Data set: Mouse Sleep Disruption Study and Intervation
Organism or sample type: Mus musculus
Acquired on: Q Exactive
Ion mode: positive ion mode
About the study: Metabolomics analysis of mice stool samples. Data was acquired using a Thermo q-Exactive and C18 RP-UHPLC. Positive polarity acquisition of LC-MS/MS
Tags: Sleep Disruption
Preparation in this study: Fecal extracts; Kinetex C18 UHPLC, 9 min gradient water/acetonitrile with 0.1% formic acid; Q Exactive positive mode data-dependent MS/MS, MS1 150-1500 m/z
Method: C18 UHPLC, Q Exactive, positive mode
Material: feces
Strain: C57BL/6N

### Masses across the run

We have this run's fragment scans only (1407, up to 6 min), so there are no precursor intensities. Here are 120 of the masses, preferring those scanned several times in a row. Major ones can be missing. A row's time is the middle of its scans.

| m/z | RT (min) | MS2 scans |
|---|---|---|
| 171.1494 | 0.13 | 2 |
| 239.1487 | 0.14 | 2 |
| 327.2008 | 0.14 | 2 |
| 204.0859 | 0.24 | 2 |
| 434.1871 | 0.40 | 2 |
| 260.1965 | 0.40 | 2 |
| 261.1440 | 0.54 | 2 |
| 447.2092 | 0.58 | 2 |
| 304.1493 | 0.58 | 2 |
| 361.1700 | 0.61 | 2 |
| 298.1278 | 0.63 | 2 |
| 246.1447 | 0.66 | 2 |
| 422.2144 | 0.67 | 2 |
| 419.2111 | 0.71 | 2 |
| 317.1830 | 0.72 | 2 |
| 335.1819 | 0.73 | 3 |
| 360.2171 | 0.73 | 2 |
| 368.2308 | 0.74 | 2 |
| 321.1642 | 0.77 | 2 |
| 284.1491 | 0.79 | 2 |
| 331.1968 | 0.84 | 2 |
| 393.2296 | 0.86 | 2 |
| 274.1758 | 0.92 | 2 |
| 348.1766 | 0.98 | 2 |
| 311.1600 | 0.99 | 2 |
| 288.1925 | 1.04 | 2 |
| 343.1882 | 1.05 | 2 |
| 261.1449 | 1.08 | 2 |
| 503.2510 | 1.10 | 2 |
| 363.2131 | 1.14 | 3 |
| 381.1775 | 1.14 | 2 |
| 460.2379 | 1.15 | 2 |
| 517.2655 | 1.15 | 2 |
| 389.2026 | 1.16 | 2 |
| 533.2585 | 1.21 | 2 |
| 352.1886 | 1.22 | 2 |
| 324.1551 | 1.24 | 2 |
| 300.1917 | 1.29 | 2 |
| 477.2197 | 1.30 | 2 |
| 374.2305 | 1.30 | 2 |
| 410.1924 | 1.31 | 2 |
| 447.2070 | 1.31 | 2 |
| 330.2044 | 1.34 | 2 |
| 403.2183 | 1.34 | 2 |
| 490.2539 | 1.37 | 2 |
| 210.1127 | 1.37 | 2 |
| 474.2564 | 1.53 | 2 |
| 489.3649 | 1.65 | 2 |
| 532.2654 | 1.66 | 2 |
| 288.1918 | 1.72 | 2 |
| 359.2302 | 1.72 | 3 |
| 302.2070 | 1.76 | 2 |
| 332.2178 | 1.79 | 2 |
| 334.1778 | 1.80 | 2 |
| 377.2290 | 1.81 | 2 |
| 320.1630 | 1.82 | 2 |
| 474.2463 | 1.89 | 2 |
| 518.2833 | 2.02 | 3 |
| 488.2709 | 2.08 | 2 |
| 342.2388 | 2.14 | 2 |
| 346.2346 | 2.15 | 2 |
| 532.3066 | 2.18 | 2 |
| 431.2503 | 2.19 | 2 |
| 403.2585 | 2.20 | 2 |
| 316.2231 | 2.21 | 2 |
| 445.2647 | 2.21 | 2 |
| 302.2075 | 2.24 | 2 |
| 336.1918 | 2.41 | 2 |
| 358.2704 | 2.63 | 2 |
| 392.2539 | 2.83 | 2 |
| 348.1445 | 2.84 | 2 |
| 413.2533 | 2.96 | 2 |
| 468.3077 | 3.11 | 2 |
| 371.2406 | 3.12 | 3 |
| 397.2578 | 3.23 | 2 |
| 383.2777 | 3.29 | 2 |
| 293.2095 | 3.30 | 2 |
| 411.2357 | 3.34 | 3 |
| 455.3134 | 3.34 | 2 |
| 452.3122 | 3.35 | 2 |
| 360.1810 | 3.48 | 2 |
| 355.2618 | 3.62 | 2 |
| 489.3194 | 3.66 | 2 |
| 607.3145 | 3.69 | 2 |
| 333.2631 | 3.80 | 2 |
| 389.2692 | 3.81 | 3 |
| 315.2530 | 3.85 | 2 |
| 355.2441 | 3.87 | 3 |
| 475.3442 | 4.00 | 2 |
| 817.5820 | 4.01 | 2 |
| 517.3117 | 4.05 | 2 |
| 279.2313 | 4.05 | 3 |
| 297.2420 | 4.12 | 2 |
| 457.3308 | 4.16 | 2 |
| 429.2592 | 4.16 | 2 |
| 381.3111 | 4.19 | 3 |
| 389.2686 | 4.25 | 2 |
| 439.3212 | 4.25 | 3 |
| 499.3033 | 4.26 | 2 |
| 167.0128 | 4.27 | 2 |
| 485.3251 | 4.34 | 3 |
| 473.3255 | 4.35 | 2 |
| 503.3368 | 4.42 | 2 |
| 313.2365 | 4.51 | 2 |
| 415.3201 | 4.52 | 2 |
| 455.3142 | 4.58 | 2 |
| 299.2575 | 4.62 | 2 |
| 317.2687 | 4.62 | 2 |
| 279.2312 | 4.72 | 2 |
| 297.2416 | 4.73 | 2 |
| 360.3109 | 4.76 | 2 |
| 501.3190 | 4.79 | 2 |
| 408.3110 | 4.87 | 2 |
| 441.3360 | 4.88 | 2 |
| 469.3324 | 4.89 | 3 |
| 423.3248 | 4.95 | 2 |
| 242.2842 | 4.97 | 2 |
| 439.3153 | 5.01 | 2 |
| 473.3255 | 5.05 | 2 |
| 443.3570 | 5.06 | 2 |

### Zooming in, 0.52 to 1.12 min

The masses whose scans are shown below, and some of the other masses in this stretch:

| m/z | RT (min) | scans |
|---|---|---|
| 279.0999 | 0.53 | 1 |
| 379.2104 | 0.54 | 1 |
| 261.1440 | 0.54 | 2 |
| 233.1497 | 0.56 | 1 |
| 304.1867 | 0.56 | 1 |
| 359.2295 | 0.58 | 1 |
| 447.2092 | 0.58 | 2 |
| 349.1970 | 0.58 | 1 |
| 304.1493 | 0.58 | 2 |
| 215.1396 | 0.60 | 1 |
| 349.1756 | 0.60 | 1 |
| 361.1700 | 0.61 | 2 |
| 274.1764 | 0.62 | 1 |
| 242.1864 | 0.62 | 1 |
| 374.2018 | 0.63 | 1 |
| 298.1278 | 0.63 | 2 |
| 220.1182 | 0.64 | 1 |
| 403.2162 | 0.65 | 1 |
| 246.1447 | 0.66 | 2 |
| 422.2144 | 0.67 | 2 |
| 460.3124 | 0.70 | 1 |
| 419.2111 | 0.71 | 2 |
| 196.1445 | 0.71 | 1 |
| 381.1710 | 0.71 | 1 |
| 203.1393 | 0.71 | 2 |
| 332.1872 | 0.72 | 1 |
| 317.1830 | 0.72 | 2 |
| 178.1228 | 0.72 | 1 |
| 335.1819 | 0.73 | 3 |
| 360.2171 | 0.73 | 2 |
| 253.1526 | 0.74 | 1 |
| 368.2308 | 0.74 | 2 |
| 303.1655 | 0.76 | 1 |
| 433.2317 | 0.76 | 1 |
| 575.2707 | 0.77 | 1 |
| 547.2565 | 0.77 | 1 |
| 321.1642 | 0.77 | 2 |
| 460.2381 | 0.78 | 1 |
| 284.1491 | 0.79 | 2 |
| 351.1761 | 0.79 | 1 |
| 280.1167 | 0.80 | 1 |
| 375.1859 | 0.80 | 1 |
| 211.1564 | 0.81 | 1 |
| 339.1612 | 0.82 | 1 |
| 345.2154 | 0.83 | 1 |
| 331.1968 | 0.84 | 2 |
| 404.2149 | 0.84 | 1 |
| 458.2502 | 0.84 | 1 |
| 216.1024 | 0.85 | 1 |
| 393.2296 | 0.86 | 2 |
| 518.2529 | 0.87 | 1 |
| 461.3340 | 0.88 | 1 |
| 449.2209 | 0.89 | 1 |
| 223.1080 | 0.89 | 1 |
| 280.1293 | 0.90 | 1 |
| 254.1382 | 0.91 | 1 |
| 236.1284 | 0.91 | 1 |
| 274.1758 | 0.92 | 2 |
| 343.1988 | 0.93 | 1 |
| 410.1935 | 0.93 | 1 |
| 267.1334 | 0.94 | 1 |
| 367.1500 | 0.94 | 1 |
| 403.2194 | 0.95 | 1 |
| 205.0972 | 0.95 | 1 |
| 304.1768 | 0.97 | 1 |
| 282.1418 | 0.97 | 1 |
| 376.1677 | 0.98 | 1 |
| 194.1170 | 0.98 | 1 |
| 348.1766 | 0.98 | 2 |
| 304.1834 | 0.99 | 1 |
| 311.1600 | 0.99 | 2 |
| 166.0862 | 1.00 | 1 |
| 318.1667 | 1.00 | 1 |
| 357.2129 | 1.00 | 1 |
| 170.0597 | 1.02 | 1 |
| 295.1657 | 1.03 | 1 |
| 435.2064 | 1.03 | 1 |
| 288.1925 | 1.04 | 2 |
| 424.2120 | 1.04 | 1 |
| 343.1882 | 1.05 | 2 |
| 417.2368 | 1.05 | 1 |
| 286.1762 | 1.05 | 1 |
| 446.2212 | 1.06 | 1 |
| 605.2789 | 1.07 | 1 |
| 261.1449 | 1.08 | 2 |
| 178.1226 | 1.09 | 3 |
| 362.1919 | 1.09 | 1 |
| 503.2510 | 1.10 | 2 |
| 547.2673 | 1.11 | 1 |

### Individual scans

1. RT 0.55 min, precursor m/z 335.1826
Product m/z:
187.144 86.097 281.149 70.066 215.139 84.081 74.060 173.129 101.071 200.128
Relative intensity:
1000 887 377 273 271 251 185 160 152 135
Tentative formulas, best first: C15H23N6O3+ 0.70; C14H27N2O7+ 0.10. If right, neutral C15H22N6O3, [M+H]+. If C15H23N6O3+: fragments: 215.139 C10H19N2O3+, 200.128 C10H18NO3+, 187.144 C9H19N2O2+, 173.129 C8H17N2O2+, 101.071 C4H9N2O+, 86.097 C5H12N+, 84.081 C5H10N+, 74.060 C3H8NO+, 70.066 C4H8N+.

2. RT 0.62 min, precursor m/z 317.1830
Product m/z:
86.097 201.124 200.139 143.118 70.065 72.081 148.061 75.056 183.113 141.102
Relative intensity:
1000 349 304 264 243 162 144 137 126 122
Ion C13H25N4O5+, likely [M+H]+ of C13H24N4O5; structure open.
Fragment ions: 70.065: C4H8N+ | 72.081: C4H10N+ | 75.056: C2H7N2O+ | 86.097: C5H12N+ | 141.102: C7H13N2O+ | 143.118: C7H15N2O+ | 148.061: C5H10NO4+ | 183.113: C9H15N2O2+ | 200.139: C9H18N3O2+ | 201.124: C9H17N2O3+

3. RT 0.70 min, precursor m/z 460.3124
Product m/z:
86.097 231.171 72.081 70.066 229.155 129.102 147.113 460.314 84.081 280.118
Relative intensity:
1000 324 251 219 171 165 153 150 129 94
Ion C21H42N5O6+, likely [M+H]+ of C21H41N5O6; structure open.
Fragment ions: 70.066: C4H8N+ | 72.081: C4H10N+ | 84.081: C5H10N+ | 86.097: C5H12N+ | 147.113: C6H15N2O2+ | 229.155: C11H21N2O3+ | 231.171: C11H23N2O3+ | 460.314: precursor

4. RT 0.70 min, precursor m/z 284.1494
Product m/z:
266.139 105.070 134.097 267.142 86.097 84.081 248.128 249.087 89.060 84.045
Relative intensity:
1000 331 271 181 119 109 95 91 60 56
Ion C14H22NO5+, likely [M+H]+ of C14H21NO5; structure open.
Fragment ions: 84.045: C4H6NO+ | 84.081: C5H10N+ | 86.097: C5H12N+ | 89.060: C4H9O2+ | 105.070: C8H9+ | 134.097: C9H12N+ | 248.128: C14H18NO3+ (2 H2O lost) | 266.139: C14H20NO4+ (H2O lost)

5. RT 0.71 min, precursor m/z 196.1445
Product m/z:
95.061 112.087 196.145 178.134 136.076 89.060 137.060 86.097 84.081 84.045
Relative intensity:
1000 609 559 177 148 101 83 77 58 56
Ion C10H18N3O+, likely [M+H]+ of C10H17N3O; structure open. Likely class: Fatty Acyls.
Fragment ions: 84.045: C4H6NO+ | 84.081: C5H10N+ | 86.097: C5H12N+ | 95.061: C5H7N2+ | 112.087: C5H10N3+ (C5H8O lost) | 136.076: C8H10NO+ (C2H8N2 lost) | 178.134: C10H16N3+ (H2O lost) | 196.145: precursor

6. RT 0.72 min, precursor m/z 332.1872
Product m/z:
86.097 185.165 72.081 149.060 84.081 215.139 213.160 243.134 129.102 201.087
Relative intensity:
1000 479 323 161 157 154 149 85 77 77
By mass alone: 86.097 C5H12N+, 84.081 C5H10N+, 72.081 C4H10N+.

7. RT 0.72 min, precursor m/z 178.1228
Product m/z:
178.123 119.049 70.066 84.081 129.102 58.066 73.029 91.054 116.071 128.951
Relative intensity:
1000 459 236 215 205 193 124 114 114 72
Ion formula C11H16NO+; adduct and structure open.
Fragment ions: 58.066: C3H8N+ | 70.066: C4H8N+ | 84.081: C5H10N+ (C6H6O lost) | 91.054: C7H7+ (C4H9NO lost) | 119.049: C8H7O+ (C3H9N lost) | 178.123: precursor
Possible structures for C11H16NO [M]+ (probability): (2-formylphenyl)methyl-trimethylazanium, C[N+](C)(C)Cc1ccccc1C=O (0.38) | (3-formylphenyl)methyl-trimethylazanium, C[N+](C)(C)Cc1cccc(C=O)c1 (0.18) | trimethyl(phenacyl)azanium, C[N+](C)(C)CC(=O)c1ccccc1 (0.08) | (4-formylphenyl)methyl-trimethylazanium, C[N+](C)(C)Cc1ccc(C=O)cc1 (0.05) | other (0.31)

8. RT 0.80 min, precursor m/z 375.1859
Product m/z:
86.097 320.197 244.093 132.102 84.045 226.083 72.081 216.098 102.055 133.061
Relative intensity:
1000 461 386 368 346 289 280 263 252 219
Ion C15H27N4O7+, likely [M+H]+ of C15H26N4O7; structure open.
Fragment ions: 72.081: C4H10N+ | 84.045: C4H6NO+ | 86.097: C5H12N+ | 102.055: C4H8NO2+ | 132.102: C6H14NO2+ | 133.061: C4H9N2O3+ | 216.098: C8H14N3O4+ | 226.083: C9H12N3O4+ | 244.093: C9H14N3O5+
Possible structures for C15H26N4O7 [M+H]+ (probability): Asn-Glu-Ile, CCC(C)C(NC(=O)C(CCC(=O)O)NC(=O)C(N)CC(N)=O)C(=O)O (0.09) | Asn-Glu-Leu, CC(C)CC(NC(=O)C(CCC(=O)O)NC(=O)C(N)CC(N)=O)C(=O)O (0.06) | other (0.85)

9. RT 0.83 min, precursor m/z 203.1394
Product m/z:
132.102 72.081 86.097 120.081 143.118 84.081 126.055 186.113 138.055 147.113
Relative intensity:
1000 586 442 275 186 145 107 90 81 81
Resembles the [M+H]+ spectrum of Gly-Ile (CCC(C)C(NC(=O)CN)C(=O)O, m/z 189.1234); the precursor differs by +CH2. 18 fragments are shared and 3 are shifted. Likely C9H18N2O3, observed as [M+H]+. Treat the relationship as a lead only.
Fragment ions: 72.081: C4H10N+ | 84.081: C5H10N+ | 86.097: C5H12N+ | 126.055: C6H8NO2+ | 132.102: C6H14NO2+ (C3H5NO lost) | 143.118: C7H15N2O+ (C2H4O2 lost)

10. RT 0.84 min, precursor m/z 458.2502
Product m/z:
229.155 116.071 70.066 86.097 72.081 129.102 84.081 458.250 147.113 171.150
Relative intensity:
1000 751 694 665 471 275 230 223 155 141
Tentative formulas, best first: C21H36N3O8+ 0.16; C22H40N3O3S2+ 0.09. By mass alone: 171.150 C9H19N2O+, 147.113 C6H15N2O2+, 116.071 C5H10NO2+, 86.097 C5H12N+, 84.081 C5H10N+, 72.081 C4H10N+, 70.066 C4H8N+.

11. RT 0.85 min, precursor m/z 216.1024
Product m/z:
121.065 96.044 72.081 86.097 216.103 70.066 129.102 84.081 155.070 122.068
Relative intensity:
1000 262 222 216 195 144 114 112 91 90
Ion formula C13H14NO2+; adduct and structure open.
Fragment ions: 70.066: C4H8N+ | 84.081: C5H10N+ | 96.044: C5H6NO+ | 121.065: C8H9O+ (C5H5NO lost) | 216.103: precursor

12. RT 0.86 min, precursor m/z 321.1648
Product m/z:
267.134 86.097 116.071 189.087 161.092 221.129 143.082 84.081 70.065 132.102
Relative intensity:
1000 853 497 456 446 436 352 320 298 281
Ion C13H25N2O7+, likely [M+H]+ of C13H24N2O7; structure open.
Fragment ions: 70.065: C4H8N+ | 84.081: C5H10N+ | 86.097: C5H12N+ | 116.071: C5H10NO2+ | 132.102: C6H14NO2+ | 143.082: C6H11N2O2+ | 161.092: C6H13N2O3+ | 189.087: C7H13N2O4+ | 221.129: C12H17N2O2+ | 267.134: C13H19N2O4+ (3 H2O lost)

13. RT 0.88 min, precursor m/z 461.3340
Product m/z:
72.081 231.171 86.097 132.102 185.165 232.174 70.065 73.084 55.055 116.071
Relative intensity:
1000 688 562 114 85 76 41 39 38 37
Ion formula C22H45N4O6+; adduct and structure open. Likely class: Carboxylic acids and derivatives.
Fragment ions: 70.065: C4H8N+ | 72.081: C4H10N+ | 86.097: C5H12N+ | 132.102: C6H14NO2+ | 185.165: C10H21N2O+ | 231.171: C11H23N2O3+

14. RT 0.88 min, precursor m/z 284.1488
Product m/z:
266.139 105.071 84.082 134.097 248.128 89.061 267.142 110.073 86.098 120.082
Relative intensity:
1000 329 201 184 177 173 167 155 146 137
Ion C14H22NO5+, likely [M+H]+ of C14H21NO5; structure open. This scan alone may not settle the call.
Fragment ions: 134.097: C9H12N+ | 248.128: C14H18NO3+ (2 H2O lost) | 266.139: C14H20NO4+ (H2O lost)
Possible structures for C14H21NO5 [M+H]+ (probability): 3,4,5,6-tetrahydroxy-2-(2-phenylethylamino)hexanal, O=CC(NCCc1ccccc1)C(O)C(O)C(O)CO (0.13) | OCC1OC(O)(CNCCc2ccccc2)C(O)C1O (in silico) (0.05) | OC1COC(O)(CNCCc2ccccc2)C(O)C1O (in silico) (0.05) | OCC1(O)OC(CNCCc2ccccc2)C(O)C1O (0.03) | other (0.74)

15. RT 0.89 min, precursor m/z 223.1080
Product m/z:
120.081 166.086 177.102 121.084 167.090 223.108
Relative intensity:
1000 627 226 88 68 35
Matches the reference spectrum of Glycyl-L-phenylalanine. Formula C11H14N2O3, ion [M+H]+, structure NCC(=O)NC(Cc1ccccc1)C(=O)O. Class: Organic acids and derivatives / Carboxylic acids and derivatives.
Fragment ions: 166.086: C9H12NO2+ from *NC(Cc1ccccc1)C(=O)O | 177.102: C10H13N2O+ (CH2O2 lost) | 223.108: precursor

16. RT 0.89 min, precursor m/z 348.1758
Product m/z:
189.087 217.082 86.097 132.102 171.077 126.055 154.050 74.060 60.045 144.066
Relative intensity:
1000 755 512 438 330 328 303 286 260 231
Ion C14H26N3O7+, likely [M+H]+ of C14H25N3O7; structure open.
Fragment ions: 60.045: C2H6NO+ | 74.060: C3H8NO+ | 86.097: C5H12N+ | 126.055: C6H8NO2+ | 132.102: C6H14NO2+ | 144.066: C6H10NO3+ | 154.050: C7H8NO3+ | 171.077: C7H11N2O3+ | 189.087: C7H13N2O4+ | 217.082: C8H13N2O5+

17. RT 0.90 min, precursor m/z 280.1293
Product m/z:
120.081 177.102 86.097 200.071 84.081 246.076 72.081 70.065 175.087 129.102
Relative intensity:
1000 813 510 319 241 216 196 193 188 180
Formula C13H17N3O4, ion [M+H]+. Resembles asparaginyl-phenylalanine (NC(=O)CC(N)C(=O)NC(Cc1ccccc1)C(=O)O) but not peak for peak; possibly an isomer. Belongs to Organic acids and derivatives > Carboxylic acids and derivatives.
Fragment ions: 70.065: C4H8N+ | 72.081: C4H10N+ | 84.081: C5H10N+ | 86.097: C5H12N+ | 175.087: C10H11N2O+ | 177.102: C10H13N2O+ | 200.071: C12H10NO2+

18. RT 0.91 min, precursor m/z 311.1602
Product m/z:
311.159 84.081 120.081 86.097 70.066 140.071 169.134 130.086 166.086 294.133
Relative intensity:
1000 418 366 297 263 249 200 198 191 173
Best ion formula, uncertain: C15H23N2O5+.
Fragment ions: 70.066: C4H8N+ | 84.081: C5H10N+ | 86.097: C5H12N+ | 130.086: C6H12NO2+ | 140.071: C7H10NO2+ | 166.086: C9H12NO2+ | 169.134: C9H17N2O+ | 294.133: C15H20NO5+ (NH3 lost) | 311.159: precursor

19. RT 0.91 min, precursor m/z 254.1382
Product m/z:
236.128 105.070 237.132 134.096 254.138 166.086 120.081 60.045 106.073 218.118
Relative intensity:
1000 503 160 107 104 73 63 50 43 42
Level 3: related to the [M+H]+ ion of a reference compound, OCC(O)C(O)C(O)CNCCc1ccccc1, with -H2 (-2.0157 Da). 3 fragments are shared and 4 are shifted. That gives C13H19NO4 ([M+H]+). Probably two fewer hydrogens (one more ring or double bond); the site is not known. The scaffold is a hypothesis.
Fragment ions: 105.070: C8H9+ | 134.096: C9H12N+ | 218.118: C13H16NO2+ (2 H2O lost) | 236.128: C13H18NO3+ (H2O lost) | 254.138: precursor

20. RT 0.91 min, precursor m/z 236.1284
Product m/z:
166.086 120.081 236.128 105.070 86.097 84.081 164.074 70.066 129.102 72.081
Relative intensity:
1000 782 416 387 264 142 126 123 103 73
Elutes with scan 19, and the two masses fit one molecule, C13H19NO4, as [M+H]+ there and [M+H-H2O]+ here. That would make the ion C13H18NO3+.
Fragment ions: 70.066: C4H8N+ | 72.081: C4H10N+ | 84.081: C5H10N+ | 86.097: C5H12N+ | 105.070: C8H9+ | 166.086: C9H12NO2+ (C4H6O lost) | 236.128: precursor

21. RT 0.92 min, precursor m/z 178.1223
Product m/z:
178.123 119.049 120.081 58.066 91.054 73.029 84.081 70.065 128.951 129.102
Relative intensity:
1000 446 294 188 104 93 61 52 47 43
Ion formula C11H16NO+; adduct and structure open.
Fragment ions: 58.066: C3H8N+ | 70.065: C4H8N+ | 84.081: C5H10N+ (C6H6O lost) | 91.054: C7H7+ (C4H9NO lost) | 119.049: C8H7O+ (C3H9N lost) | 178.123: precursor
Possible structures for C11H16NO [M]+ (probability): trimethyl(phenacyl)azanium, C[N+](C)(C)CC(=O)c1ccccc1 (0.42) | other (0.58)

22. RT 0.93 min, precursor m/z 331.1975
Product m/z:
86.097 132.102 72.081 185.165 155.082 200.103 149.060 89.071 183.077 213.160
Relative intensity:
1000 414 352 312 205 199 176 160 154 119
Ion C14H27N4O5+, likely [M+H]+ of C14H26N4O5; structure open.
Fragment ions: 72.081: C4H10N+ | 86.097: C5H12N+ | 89.071: C3H9N2O+ | 132.102: C6H14NO2+ | 149.060: C9H9O2+ | 155.082: C7H11N2O2+ | 183.077: C8H11N2O3+ | 185.165: C10H21N2O+ | 200.103: C8H14N3O3+ | 213.160: C11H21N2O2+
Possible structures for C14H26N4O5 [M+H]+ (probability): Gln-Ala-Ile, CCC(C)C(NC(=O)C(C)NC(=O)C(N)CCC(N)=O)C(=O)O (0.06) | Gln-Ala-Leu, CC(C)CC(NC(=O)C(C)NC(=O)C(N)CCC(N)=O)C(=O)O (0.05) | other (0.89)

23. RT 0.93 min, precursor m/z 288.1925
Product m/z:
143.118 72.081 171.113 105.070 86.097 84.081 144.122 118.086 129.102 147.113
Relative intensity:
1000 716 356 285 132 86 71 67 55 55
Ion C13H26N3O4+, likely [M+H]+ of C13H25N3O4; structure open.
Fragment ions: 72.081: C4H10N+ | 84.081: C5H10N+ | 86.097: C5H12N+ | 105.070: C8H9+ | 118.086: C5H12NO2+ | 143.118: C7H15N2O+ | 147.113: C6H15N2O2+ | 171.113: C8H15N2O2+
Possible structures for C13H25N3O4 [M+H]+ (probability): Ala-Val-Val, CC(N)C(=O)NC(C(=O)NC(C(=O)O)C(C)C)C(C)C (0.35) | Val-Ala-Val, CC(NC(=O)C(N)C(C)C)C(=O)NC(C(=O)O)C(C)C (0.04) | other (0.61)

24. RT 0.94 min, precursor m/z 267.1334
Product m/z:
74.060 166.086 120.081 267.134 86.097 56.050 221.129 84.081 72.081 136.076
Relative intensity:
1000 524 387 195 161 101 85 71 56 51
H-Thr-Phe-OH, C13H18N2O4, [M+H]+, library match (level 2). SMILES c1cccc(CC(NC(=O)C(N)C(C)O)C(=O)O)c1. Belongs to Carboxylic acids and derivatives.
Fragment ions: 56.050: C3H6N+ | 72.081: C4H10N+ | 74.060: C3H8NO+ | 84.081: C5H10N+ | 86.097: C5H12N+ | 136.076: C8H10NO+ | 166.086: C9H12NO2+ from *NC(Cc1ccccc1)C(=O)O | 221.129: C12H17N2O2+ (CH2O2 lost) | 267.134: precursor

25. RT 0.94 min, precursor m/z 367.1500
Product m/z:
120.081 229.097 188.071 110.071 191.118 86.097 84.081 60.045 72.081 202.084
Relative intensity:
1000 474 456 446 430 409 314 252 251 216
Ion C17H23N2O7+, likely [M+H]+ of C17H22N2O7; structure open.
Fragment ions: 60.045: C2H6NO+ | 72.081: C4H10N+ | 84.081: C5H10N+ | 86.097: C5H12N+ | 188.071: C11H10NO2+ | 191.118: C11H15N2O+ | 229.097: C13H13N2O2+
Possible structures for C17H22N2O7 [M+H]+ (probability): 1-beta-D-Glucopyranosyl-L-tryptophan, NC(Cc1cn(C2OC(CO)C(O)C(O)C2O)c2ccccc12)C(=O)O (0.09) | Tryptophan 2-C-mannoside, NC(Cc1c(C2OC(CO)C(O)C(O)C2O)[nH]c2ccccc12)C(=O)O (0.06) | other (0.85)

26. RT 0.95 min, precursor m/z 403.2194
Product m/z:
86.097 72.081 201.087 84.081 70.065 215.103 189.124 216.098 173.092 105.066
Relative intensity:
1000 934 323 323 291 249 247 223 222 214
Ion C17H31N4O7+, likely [M+H]+ of C17H30N4O7; structure open. Likely class: Polypeptides.
Fragment ions: 70.065: C4H8N+ | 72.081: C4H10N+ | 84.081: C5H10N+ | 86.097: C5H12N+ | 105.066: C3H9N2O2+ | 173.092: C7H13N2O3+ | 189.124: C8H17N2O3+ | 201.087: C8H13N2O4+ | 215.103: C9H15N2O4+ | 216.098: C8H14N3O4+

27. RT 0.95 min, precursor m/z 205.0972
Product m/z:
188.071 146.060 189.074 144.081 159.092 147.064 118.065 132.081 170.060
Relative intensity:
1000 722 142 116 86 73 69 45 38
[M+H]+, C11H12N2O2, NC(Cc1c[nH]c2ccccc12)C(=O)O, Tryptophan [level 2] Could also be O=C(O)CNCc1c[nH]c2ccccc12. Class: Organoheterocyclic compounds / Indoles and derivatives.
Fragment ions: 118.065: C8H8N+ (C3H5NO2 lost) | 132.081: C9H10N+ (C2H3NO2 lost) | 144.081: C10H10N+ (CH3NO2 lost) | 146.060: C9H8NO+ (C2H5NO lost) | 159.092: C10H11N2+ (CH2O2 lost) | 170.060: C11H8NO+ (H2O + NH3 lost) | 188.071: C11H10NO2+ (NH3 lost)

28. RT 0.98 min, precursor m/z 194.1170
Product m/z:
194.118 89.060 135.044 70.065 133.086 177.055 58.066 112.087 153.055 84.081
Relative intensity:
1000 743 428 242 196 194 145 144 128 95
Ion formula C11H16NO2+; adduct and structure open. Possibly formed in the source.
Fragment ions: 58.066: C3H8N+ | 70.065: C4H8N+ | 84.081: C5H10N+ | 135.044: C8H7O2+ (C3H9N lost) | 194.118: precursor

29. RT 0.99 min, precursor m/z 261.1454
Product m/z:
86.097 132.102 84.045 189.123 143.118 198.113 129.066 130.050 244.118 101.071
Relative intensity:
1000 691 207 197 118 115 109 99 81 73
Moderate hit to gamma-Glutamylleucine, CC(C)CC(NC(=O)CCC(N)C(=O)O)C(=O)O; C11H20N2O5 as [M+H]+. The formula is firmer than the structure. (Carboxylic acids and derivatives).
Fragment ions: 84.045: C4H6NO+ | 86.097: C5H12N+ | 130.050: C5H8NO3+ | 132.102: C6H14NO2+ | 198.113: C10H16NO3+ (CH5NO2 lost) | 244.118: C11H18NO5+ (NH3 lost)

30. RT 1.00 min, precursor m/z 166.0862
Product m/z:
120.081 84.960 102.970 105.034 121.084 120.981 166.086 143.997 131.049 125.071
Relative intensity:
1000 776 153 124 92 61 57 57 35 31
Ion formula C9H12NO2+; adduct and structure open. Possibly formed in the source.
Fragment ions: 105.034: C7H5O+ (C2H7NO lost) | 166.086: precursor

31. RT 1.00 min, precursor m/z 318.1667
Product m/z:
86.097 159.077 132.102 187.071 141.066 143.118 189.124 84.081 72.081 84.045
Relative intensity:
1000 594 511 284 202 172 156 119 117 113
Ion C13H24N3O6+, likely [M+H]+ of C13H23N3O6; structure open. Likely class: Carboxylic acids and derivatives.
Fragment ions: 72.081: C4H10N+ | 84.045: C4H6NO+ | 84.081: C5H10N+ | 86.097: C5H12N+ | 132.102: C6H14NO2+ | 141.066: C6H9N2O2+ | 143.118: C7H15N2O+ | 159.077: C6H11N2O3+ | 187.071: C7H11N2O4+ | 189.124: C8H17N2O3+
Possible structures for C13H23N3O6 [M+H]+ (probability): Glu-Gly-Leu, CC(C)CC(NC(=O)CNC(=O)C(N)CCC(=O)O)C(=O)O (0.16) | Glu-Gly-Ile, CCC(C)C(NC(=O)CNC(=O)C(N)CCC(=O)O)C(=O)O (0.08) | other (0.76)

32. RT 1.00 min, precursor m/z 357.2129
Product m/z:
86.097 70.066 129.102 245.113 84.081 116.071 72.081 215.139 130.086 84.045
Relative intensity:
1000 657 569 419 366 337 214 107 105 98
Ion C16H29N4O5+, likely [M+H]+ of C16H28N4O5; structure open.
Fragment ions: 70.066: C4H8N+ | 72.081: C4H10N+ | 84.045: C4H6NO+ | 84.081: C5H10N+ | 86.097: C5H12N+ | 116.071: C5H10NO2+ | 130.086: C6H12NO2+ | 215.139: C10H19N2O3+ | 245.113: C10H17N2O5+

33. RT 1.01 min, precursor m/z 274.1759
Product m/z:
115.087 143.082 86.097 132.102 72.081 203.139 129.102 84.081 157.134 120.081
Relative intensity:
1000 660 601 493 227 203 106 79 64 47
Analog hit: Ala-Ala-Ala | CC(N)C(=O)NC(C)C(=O)NC(C)C(=O)O | [M+H]+ | delta +42.0470 | +C3H6. (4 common, 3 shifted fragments) Formula C12H23N3O4, [M+H]+. Treat the relationship as a lead only.
Fragment ions: 115.087: C5H11N2O+ | 132.102: C6H14NO2+ | 143.082: C6H11N2O2+ | 157.134: C8H17N2O+ | 203.139: C9H19N2O3+ (C3H5NO lost)

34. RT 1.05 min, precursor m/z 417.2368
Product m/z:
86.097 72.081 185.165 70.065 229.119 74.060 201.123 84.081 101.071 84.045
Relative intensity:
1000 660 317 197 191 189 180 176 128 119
Ion C18H33N4O7+, likely [M+H]+ of C18H32N4O7; structure open.
Fragment ions: 70.065: C4H8N+ | 72.081: C4H10N+ | 74.060: C3H8NO+ | 84.045: C4H6NO+ | 84.081: C5H10N+ | 86.097: C5H12N+ | 101.071: C4H9N2O+ | 185.165: C10H21N2O+ | 201.123: C9H17N2O3+ | 229.119: C10H17N2O4+

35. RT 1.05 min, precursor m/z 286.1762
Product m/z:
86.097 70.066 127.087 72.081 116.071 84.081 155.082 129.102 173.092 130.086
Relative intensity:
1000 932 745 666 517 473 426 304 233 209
Ion C13H24N3O4+, likely [M+H]+ of C13H23N3O4; structure open.
Fragment ions: 70.066: C4H8N+ | 72.081: C4H10N+ | 84.081: C5H10N+ | 86.097: C5H12N+ | 116.071: C5H10NO2+ | 127.087: C6H11N2O+ | 130.086: C6H12NO2+ | 155.082: C7H11N2O2+ | 173.092: C7H13N2O3+
Possible structures for C13H23N3O4 [M+H]+ (probability): Gly-Pro-Ile, CCC(C)C(NC(=O)C1CCCN1C(=O)CN)C(=O)O (0.15) | Gly-Pro-Leu, CC(C)CC(NC(=O)C1CCCN1C(=O)CN)C(=O)O (0.10) | other (0.75)

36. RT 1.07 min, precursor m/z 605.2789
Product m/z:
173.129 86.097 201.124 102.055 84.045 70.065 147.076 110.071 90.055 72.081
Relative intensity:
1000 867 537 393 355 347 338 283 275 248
Ion C24H41N6O12+, likely [M+H]+ of C24H40N6O12; structure open. Likely class: Polypeptides.
Fragment ions: 70.065: C4H8N+ | 72.081: C4H10N+ | 84.045: C4H6NO+ | 86.097: C5H12N+ | 90.055: C3H8NO2+ | 102.055: C4H8NO2+ | 110.071: C5H8N3+ | 147.076: C5H11N2O3+ | 173.129: C8H17N2O2+ | 201.124: C9H17N2O3+

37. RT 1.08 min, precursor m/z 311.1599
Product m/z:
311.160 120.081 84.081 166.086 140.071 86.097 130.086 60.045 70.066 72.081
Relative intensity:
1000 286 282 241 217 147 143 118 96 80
Ion C15H23N2O5+, likely [M+H]+ of C15H22N2O5; structure open.
Fragment ions: 60.045: C2H6NO+ | 70.066: C4H8N+ | 72.081: C4H10N+ | 84.081: C5H10N+ | 86.097: C5H12N+ | 130.086: C6H12NO2+ | 140.071: C7H10NO2+ | 166.086: C9H12NO2+ | 311.160: precursor

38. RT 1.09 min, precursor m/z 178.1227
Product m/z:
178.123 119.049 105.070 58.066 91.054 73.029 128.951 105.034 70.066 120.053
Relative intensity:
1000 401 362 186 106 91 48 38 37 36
Ion C11H16NO+, likely [M+H]+ of C11H15NO; structure open.
Fragment ions: 58.066: C3H8N+ | 70.066: C4H8N+ | 91.054: C7H7+ (C4H9NO lost) | 105.034: C7H5O+ (C4H11N lost) | 105.070: C8H9+ (C3H7NO lost) | 119.049: C8H7O+ (C3H9N lost) | 178.123: precursor
Possible structures (probability): Metamfepramone, CC(C(=O)c1ccccc1)N(C)C as [M+H]+ (0.34) | [(E)-2-(4-hydroxyphenyl)ethenyl]-trimethylazanium, C[N+](C)(C)C=Cc1ccc(O)cc1 as [M]+ (0.13) | 1-(3a,7a-dihydro-1-benzofuran-5-yl)propan-2-amine, CC(N)CC1=CC2C=COC2C=C1 as [M+H]+ (0.04) | other (0.49)

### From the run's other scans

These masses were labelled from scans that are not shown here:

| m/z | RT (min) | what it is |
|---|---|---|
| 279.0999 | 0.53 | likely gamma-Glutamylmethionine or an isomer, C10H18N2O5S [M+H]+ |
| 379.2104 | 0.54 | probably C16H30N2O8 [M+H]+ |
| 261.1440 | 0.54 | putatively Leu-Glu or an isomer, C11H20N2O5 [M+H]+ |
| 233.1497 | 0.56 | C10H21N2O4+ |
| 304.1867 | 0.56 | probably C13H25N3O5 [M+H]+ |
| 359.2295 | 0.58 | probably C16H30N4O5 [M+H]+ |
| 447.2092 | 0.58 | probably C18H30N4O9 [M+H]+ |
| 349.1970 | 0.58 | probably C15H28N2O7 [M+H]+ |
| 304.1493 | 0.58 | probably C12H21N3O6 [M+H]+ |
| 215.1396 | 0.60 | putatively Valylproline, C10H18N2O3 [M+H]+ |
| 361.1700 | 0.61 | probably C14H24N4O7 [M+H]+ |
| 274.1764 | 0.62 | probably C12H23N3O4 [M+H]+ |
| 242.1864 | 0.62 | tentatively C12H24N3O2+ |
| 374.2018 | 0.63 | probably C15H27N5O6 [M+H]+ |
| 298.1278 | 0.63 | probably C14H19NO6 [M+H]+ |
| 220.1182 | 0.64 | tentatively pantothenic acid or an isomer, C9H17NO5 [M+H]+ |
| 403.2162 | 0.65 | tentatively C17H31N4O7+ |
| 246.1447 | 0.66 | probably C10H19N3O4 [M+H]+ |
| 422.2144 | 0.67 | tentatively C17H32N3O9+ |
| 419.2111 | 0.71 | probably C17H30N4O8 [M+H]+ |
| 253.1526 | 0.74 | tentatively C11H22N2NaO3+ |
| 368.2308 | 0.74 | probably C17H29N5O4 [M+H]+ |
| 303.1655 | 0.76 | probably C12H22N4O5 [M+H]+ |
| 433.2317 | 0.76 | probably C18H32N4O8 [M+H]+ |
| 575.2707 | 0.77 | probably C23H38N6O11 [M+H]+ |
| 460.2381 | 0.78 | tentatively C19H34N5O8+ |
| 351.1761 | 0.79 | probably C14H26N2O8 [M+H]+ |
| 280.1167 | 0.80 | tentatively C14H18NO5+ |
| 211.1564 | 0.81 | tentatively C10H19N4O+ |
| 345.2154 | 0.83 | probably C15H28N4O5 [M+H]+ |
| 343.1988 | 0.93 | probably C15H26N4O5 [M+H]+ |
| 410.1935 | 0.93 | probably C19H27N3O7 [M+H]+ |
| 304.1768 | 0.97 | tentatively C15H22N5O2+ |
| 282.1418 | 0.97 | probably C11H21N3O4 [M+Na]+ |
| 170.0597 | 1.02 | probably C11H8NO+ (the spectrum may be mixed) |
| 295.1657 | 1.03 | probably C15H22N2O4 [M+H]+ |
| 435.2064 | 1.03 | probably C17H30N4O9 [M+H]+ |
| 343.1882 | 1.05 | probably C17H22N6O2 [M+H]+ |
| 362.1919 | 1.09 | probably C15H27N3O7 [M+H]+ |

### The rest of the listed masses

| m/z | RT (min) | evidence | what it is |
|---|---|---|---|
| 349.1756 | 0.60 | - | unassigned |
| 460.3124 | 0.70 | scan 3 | probably C21H41N5O6 [M+H]+ |
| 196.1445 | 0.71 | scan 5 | probably C10H17N3O [M+H]+ |
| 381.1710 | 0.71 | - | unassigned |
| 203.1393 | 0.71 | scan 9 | probably C9H18N2O3 [M+H]+ |
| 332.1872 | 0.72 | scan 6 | unassigned |
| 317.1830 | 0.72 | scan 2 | probably C13H24N4O5 [M+H]+ |
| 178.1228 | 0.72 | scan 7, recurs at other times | C11H16NO+ (perhaps background, or a peak's tail) |
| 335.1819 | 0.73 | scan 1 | unassigned |
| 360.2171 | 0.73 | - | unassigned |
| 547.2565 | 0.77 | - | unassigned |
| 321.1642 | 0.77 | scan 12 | probably C13H24N2O7 [M+H]+ |
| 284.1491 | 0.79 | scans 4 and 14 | probably C14H21NO5 [M+H]+ |
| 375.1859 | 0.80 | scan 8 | probably C15H26N4O7 [M+H]+ |
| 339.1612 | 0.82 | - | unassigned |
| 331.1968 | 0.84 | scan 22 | probably C14H26N4O5 [M+H]+ |
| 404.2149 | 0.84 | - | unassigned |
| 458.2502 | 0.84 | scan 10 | unassigned |
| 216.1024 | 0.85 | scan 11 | C13H14NO2+ |
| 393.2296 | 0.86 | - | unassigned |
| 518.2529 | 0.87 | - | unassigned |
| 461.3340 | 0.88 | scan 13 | C22H45N4O6+ |
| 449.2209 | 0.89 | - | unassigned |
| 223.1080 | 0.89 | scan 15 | putatively Glycyl-L-phenylalanine, C11H14N2O3 [M+H]+ |
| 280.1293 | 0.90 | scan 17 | tentatively asparaginyl-phenylalanine or an isomer, C13H17N3O4 [M+H]+ |
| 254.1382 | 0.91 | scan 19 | probably C13H19NO4 [M+H]+ |
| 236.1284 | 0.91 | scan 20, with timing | probably [M+H-H2O]+ of the molecule that gives 254.1382 (C13H19NO4) |
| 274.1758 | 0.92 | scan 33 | probably C12H23N3O4 [M+H]+ |
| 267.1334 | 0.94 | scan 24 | putatively H-Thr-Phe-OH, C13H18N2O4 [M+H]+ |
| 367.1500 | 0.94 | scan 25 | probably C17H22N2O7 [M+H]+ |
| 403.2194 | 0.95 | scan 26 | probably C17H30N4O7 [M+H]+ |
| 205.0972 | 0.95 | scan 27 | putatively Tryptophan or an isomer, C11H12N2O2 [M+H]+ |
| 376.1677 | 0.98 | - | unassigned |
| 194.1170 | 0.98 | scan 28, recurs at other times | C11H16NO2+ (perhaps background, or a peak's tail) |
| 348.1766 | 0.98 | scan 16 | probably C14H25N3O7 [M+H]+ |
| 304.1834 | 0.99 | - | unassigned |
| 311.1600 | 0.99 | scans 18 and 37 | probably C15H22N2O5 [M+H]+ |
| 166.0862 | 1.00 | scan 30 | C9H12NO2+ |
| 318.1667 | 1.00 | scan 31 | probably C13H23N3O6 [M+H]+ |
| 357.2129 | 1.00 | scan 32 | probably C16H28N4O5 [M+H]+ |
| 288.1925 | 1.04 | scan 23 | probably C13H25N3O4 [M+H]+ |
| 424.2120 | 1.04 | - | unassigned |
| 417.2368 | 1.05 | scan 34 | probably C18H32N4O7 [M+H]+ |
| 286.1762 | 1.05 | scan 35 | probably C13H23N3O4 [M+H]+ |
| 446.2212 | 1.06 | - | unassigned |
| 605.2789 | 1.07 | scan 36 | probably C24H40N6O12 [M+H]+ |
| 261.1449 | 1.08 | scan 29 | tentatively gamma-Glutamylleucine or an isomer, C11H20N2O5 [M+H]+ |
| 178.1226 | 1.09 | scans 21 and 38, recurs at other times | probably C11H15NO [M+H]+ (perhaps background, or a peak's tail) |
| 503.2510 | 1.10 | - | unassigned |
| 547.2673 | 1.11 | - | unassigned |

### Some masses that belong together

- At 0.91 min, 2 masses probably come from one molecule, C13H19NO4: 254.1382 [M+H]+ and 236.1284 [M+H-H2O]+.